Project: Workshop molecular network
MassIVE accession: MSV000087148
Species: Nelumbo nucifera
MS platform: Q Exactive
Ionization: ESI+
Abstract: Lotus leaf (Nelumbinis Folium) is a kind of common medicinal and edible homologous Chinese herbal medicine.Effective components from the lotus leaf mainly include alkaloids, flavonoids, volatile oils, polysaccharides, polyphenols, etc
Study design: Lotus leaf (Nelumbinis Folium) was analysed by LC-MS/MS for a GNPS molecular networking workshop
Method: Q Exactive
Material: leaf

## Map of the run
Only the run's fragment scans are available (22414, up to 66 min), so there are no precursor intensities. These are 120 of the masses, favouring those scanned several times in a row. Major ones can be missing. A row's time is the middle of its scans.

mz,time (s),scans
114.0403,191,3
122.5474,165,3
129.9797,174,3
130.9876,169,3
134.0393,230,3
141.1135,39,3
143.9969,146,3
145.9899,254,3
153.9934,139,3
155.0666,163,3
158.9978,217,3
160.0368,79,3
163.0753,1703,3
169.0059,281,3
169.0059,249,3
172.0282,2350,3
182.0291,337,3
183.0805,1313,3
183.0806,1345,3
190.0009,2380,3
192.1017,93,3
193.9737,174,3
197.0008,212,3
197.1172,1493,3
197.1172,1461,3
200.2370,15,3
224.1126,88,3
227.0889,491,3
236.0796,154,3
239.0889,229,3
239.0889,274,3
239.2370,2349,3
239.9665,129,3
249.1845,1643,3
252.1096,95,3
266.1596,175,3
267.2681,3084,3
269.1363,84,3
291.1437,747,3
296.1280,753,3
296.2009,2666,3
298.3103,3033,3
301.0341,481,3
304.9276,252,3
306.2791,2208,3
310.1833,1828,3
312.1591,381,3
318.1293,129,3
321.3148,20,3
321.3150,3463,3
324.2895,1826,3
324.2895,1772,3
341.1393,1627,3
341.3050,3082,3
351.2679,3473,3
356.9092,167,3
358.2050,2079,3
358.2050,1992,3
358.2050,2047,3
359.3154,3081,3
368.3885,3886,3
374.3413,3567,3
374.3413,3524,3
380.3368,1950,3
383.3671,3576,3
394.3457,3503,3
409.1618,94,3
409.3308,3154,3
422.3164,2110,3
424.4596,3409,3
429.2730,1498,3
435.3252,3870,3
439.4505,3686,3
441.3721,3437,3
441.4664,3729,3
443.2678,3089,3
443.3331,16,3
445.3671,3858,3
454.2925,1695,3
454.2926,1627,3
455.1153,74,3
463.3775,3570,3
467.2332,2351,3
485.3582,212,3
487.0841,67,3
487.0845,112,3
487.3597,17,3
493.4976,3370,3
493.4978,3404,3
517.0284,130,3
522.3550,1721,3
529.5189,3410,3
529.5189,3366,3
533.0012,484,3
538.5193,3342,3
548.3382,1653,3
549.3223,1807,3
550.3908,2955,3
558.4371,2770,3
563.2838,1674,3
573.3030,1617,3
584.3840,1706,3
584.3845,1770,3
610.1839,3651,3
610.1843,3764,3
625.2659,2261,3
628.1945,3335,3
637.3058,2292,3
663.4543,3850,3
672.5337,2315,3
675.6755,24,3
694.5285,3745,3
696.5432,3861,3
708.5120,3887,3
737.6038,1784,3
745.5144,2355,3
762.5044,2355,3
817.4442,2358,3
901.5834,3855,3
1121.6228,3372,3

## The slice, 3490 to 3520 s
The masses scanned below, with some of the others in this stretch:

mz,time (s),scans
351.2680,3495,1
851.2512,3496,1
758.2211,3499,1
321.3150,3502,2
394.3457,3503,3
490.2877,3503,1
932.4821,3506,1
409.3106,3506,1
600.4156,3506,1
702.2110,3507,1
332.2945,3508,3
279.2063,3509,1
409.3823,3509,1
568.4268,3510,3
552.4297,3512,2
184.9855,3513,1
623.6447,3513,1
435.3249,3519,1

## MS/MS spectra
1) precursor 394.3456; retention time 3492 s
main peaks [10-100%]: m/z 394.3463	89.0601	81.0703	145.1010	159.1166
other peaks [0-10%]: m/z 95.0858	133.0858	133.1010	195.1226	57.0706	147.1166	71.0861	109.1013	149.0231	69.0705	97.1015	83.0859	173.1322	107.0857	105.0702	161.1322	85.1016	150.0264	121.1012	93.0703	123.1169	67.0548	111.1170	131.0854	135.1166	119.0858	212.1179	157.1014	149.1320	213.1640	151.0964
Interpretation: Fragments with one fitting formula: 173.1322 C13H17+, 161.1322 C12H17+, 159.1166 C12H15+, 157.1014 C12H13+, 151.0964 C6H15O4+, 149.0231 C8H5O3+, 147.1166 C11H15+, 145.1010 C11H13+, 135.1166 C10H15+, 133.1010 C10H13+, 133.0858 C6H13O3+, 131.0854 C10H11+, 123.1169 C9H15+, 121.1012 C9H13+, 119.0858 C9H11+, 111.1170 C8H15+, 109.1013 C8H13+, 107.0857 C8H11+, 105.0702 C8H9+, 97.1015 C7H13+, 95.0858 C7H11+, 93.0703 C7H9+, 89.0601 C4H9O2+, 85.1016 C6H13+, 83.0859 C6H11+, 81.0703 C6H9+. No confident formula. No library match.

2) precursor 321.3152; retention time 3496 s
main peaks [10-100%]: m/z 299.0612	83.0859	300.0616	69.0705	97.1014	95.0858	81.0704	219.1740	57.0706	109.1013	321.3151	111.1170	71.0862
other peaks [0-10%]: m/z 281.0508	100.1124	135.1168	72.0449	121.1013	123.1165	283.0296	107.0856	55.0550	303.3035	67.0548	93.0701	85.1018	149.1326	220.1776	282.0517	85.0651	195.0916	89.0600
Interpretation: Reads as siloxane background ion.

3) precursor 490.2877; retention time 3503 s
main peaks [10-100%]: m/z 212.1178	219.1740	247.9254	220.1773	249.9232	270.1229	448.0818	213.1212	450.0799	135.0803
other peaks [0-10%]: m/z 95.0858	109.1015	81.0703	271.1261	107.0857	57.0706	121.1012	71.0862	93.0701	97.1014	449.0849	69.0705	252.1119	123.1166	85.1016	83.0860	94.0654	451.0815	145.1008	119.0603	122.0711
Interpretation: Fragments with one fitting formula: 135.0803 C9H11O+, 121.1012 C9H13+, 109.1015 C8H13+, 107.0857 C8H11+, 95.0858 C7H11+, 81.0703 C6H9+. No confident formula. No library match.

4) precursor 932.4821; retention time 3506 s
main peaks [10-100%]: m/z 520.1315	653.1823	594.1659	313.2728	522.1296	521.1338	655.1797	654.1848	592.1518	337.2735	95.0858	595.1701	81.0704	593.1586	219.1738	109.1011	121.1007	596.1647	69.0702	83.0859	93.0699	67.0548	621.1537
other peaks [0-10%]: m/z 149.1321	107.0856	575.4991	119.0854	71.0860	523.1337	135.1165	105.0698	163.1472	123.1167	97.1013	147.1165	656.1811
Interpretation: Fragments with one fitting formula: 147.1165 C11H15+, 135.1165 C10H15+, 123.1167 C9H15+, 119.0854 C9H11+, 109.1011 C8H13+, 107.0856 C8H11+, 105.0698 C8H9+, 97.1013 C7H13+, 95.0858 C7H11+, 93.0699 C7H9+, 83.0859 C6H11+, 81.0704 C6H9+, 71.0860 C5H11+, 69.0702 C5H9+, 67.0548 C5H7+. No confident formula. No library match.

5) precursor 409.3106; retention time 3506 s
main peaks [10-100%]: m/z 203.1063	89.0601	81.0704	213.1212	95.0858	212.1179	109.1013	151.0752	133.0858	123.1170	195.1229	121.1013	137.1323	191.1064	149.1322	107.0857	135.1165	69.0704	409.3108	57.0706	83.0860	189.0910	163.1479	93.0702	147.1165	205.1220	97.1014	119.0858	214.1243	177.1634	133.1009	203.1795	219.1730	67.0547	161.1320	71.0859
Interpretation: Fragments with one fitting formula: 163.1479 C12H19+, 149.1322 C11H17+, 137.1323 C10H17+, 135.1165 C10H15+, 133.1009 C10H13+, 133.0858 C6H13O3+, 123.1170 C9H15+, 121.1013 C9H13+, 119.0858 C9H11+, 109.1013 C8H13+, 107.0857 C8H11+, 97.1014 C7H13+, 95.0858 C7H11+, 93.0702 C7H9+, 89.0601 C4H9O2+, 83.0860 C6H11+, 81.0704 C6H9+, 71.0859 C5H11+, 67.0547 C5H7+. No confident formula. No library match.

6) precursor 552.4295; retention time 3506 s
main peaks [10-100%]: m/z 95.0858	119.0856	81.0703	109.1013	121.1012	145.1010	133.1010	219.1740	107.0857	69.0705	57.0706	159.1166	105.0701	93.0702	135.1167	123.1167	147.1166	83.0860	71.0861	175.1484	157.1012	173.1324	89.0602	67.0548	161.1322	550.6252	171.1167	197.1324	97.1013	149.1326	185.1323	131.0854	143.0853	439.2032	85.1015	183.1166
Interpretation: Fragments with one fitting formula: 173.1324 C13H17+, 171.1167 C13H15+, 161.1322 C12H17+, 159.1166 C12H15+, 157.1012 C12H13+, 149.1326 C11H17+, 147.1166 C11H15+, 145.1010 C11H13+, 143.0853 C11H11+, 135.1167 C10H15+, 133.1010 C10H13+, 131.0854 C10H11+, 123.1167 C9H15+, 121.1012 C9H13+, 119.0856 C9H11+, 109.1013 C8H13+, 107.0857 C8H11+, 105.0701 C8H9+, 97.1013 C7H13+, 95.0858 C7H11+, 93.0702 C7H9+, 89.0602 C4H9O2+, 85.1015 C6H13+, 83.0860 C6H11+, 81.0703 C6H9+. No confident formula. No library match.

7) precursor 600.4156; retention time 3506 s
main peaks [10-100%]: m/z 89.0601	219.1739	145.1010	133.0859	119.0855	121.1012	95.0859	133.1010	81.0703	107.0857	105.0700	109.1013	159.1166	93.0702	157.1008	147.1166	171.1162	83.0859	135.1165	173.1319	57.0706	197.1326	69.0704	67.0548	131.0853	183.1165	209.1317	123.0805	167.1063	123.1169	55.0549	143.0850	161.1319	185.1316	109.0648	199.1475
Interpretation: Fragments with one fitting formula: 159.1166 C12H15+, 147.1166 C11H15+, 145.1010 C11H13+, 135.1165 C10H15+, 133.1010 C10H13+, 133.0859 C6H13O3+, 131.0853 C10H11+, 123.1169 C9H15+, 123.0805 C8H11O+, 121.1012 C9H13+, 119.0855 C9H11+, 109.1013 C8H13+, 109.0648 C7H9O+, 107.0857 C8H11+, 105.0700 C8H9+, 95.0859 C7H11+, 93.0702 C7H9+, 89.0601 C4H9O2+, 83.0859 C6H11+, 81.0703 C6H9+, 69.0704 C5H9+, 67.0548 C5H7+. No confident formula. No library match.

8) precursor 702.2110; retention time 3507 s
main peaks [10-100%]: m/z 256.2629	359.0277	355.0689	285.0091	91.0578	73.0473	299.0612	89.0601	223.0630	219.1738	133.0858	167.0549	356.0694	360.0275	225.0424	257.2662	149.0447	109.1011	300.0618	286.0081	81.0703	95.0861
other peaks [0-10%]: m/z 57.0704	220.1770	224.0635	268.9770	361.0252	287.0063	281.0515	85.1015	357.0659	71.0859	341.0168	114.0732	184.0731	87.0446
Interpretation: Reads as siloxane background ion.

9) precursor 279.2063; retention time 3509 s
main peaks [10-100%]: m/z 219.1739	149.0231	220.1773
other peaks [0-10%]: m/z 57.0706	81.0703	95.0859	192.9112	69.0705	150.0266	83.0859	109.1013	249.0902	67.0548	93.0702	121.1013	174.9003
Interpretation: Best ion formula, uncertain: C16H27N2O2+.
Peaks: 219.1739 C15H23O+ (CH4N2O lost); 109.1013 C8H13+; 95.0859 C7H11+; 83.0859 C6H11+; 81.0703 C6H9+; 69.0705 C5H9+; 57.0706 C4H9+
Chance of each structure for C16H26N2O2 [M+H]+: (3,5-ditert-butyl-4-hydroxyphenyl)methylurea, CC(C)(C)c1cc(CNC(N)=O)cc(C(C)(C)C)c1O, p=0.13; CN(Cc1cc(C(C)(C)C)c(O)c(C(C)(C)C)c1)N=O (in silico), p=0.09; other, p=0.78

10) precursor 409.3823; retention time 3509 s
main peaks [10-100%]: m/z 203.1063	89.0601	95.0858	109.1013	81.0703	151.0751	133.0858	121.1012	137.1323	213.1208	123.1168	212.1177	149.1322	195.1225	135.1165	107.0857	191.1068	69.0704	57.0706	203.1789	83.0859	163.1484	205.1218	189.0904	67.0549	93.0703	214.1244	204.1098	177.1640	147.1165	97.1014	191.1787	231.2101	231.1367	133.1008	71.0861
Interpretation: Ion formula C30H49+; adduct and structure open.
Peaks: 231.2101 C17H27+; 203.1789 C15H23+; 191.1787 C14H23+; 177.1640 C13H21+; 163.1484 C12H19+; 149.1322 C11H17+; 147.1165 C11H15+; 137.1323 C10H17+; 135.1165 C10H15+; 133.1008 C10H13+; 123.1168 C9H15+; 121.1012 C9H13+; 109.1013 C8H13+; 107.0857 C8H11+; 97.1014 C7H13+; 95.0858 C7H11+; 93.0703 C7H9+; 83.0859 C6H11+; 81.0703 C6H9+; 71.0861 C5H11+; 69.0704 C5H9+; 67.0549 C5H7+; 57.0706 C4H9+

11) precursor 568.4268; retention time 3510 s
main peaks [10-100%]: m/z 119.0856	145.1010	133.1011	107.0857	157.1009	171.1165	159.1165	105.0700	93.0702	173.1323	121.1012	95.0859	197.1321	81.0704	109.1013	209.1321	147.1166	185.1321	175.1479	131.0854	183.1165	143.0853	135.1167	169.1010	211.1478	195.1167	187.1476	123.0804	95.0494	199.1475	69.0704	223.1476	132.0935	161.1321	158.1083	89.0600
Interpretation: Fragments with one fitting formula: 173.1323 C13H17+, 169.1010 C13H13+, 157.1009 C12H13+, 147.1166 C11H15+, 145.1010 C11H13+, 143.0853 C11H11+, 135.1167 C10H15+, 133.1011 C10H13+, 131.0854 C10H11+, 123.0804 C8H11O+, 121.1012 C9H13+, 119.0856 C9H11+, 109.1013 C8H13+, 107.0857 C8H11+, 105.0700 C8H9+, 95.0859 C7H11+, 95.0494 C6H7O+, 93.0702 C7H9+, 89.0600 C4H9O2+, 81.0704 C6H9+. No confident formula. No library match.

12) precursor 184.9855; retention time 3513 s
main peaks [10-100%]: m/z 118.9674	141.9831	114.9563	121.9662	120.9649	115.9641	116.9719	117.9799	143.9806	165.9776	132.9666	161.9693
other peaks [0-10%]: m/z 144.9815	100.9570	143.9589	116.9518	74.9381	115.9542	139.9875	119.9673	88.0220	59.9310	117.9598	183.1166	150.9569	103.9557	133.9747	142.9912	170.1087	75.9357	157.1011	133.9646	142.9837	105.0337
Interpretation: Reads as inorganic or metal-containing ion.

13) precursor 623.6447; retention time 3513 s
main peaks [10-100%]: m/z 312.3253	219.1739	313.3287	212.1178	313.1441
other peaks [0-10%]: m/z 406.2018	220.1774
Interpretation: Best ion formula, uncertain: C40H83N2O2+.

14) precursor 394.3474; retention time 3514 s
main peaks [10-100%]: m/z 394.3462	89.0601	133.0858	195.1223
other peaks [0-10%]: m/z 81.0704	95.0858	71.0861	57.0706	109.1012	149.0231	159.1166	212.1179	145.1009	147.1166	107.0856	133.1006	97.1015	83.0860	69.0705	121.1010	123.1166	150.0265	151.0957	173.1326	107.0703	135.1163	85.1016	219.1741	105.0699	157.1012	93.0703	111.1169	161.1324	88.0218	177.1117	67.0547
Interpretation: Fragments with one fitting formula: 173.1326 C13H17+, 161.1324 C12H17+, 159.1166 C12H15+, 157.1012 C12H13+, 149.0231 C8H5O3+, 147.1166 C11H15+, 145.1009 C11H13+, 133.0858 C6H13O3+, 123.1166 C9H15+, 121.1010 C9H13+, 111.1169 C8H15+, 109.1012 C8H13+, 107.0856 C8H11+, 107.0703 C4H11O3+, 105.0699 C8H9+, 97.1015 C7H13+, 95.0858 C7H11+, 93.0703 C7H9+, 89.0601 C4H9O2+, 85.1016 C6H13+, 83.0860 C6H11+, 81.0704 C6H9+, 71.0861 C5H11+, 67.0547 C5H7+. No confident formula. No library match.

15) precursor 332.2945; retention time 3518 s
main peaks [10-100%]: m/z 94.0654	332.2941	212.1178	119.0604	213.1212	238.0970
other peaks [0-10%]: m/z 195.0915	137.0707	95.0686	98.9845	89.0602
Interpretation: [M+H]+ of C22H37NO; a weak lead is N-phenylhexadecanamide, CCCCCCCCCCCCCCCC(=O)Nc1ccccc1 or something close to it.

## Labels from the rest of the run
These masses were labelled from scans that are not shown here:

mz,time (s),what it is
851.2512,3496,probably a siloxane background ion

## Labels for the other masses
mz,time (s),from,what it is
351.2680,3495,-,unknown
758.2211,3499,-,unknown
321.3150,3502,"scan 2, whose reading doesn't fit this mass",unknown
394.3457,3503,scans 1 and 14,unknown
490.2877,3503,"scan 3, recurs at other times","unknown (perhaps background, or a peak's tail)"
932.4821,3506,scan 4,unknown
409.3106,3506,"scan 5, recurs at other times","unknown (perhaps background, or a peak's tail)"
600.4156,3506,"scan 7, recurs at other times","unknown (perhaps background, or a peak's tail)"
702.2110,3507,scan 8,probably a siloxane background ion
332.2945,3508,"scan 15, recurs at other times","tentatively N-phenylhexadecanamide or an isomer, C22H37NO [M+H]+, usually a lab contaminant (perhaps background, or a peak's tail)"
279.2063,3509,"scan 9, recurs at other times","tentatively C16H27N2O2+ (perhaps background, or a peak's tail)"
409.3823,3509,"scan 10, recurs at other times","C30H49+ (perhaps background, or a peak's tail)"
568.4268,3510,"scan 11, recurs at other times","unknown (perhaps background, or a peak's tail)"
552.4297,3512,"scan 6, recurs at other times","unknown (perhaps background, or a peak's tail)"
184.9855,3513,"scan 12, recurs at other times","probably an inorganic or metal-containing ion (perhaps background, or a peak's tail)"
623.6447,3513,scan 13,tentatively C40H83N2O2+
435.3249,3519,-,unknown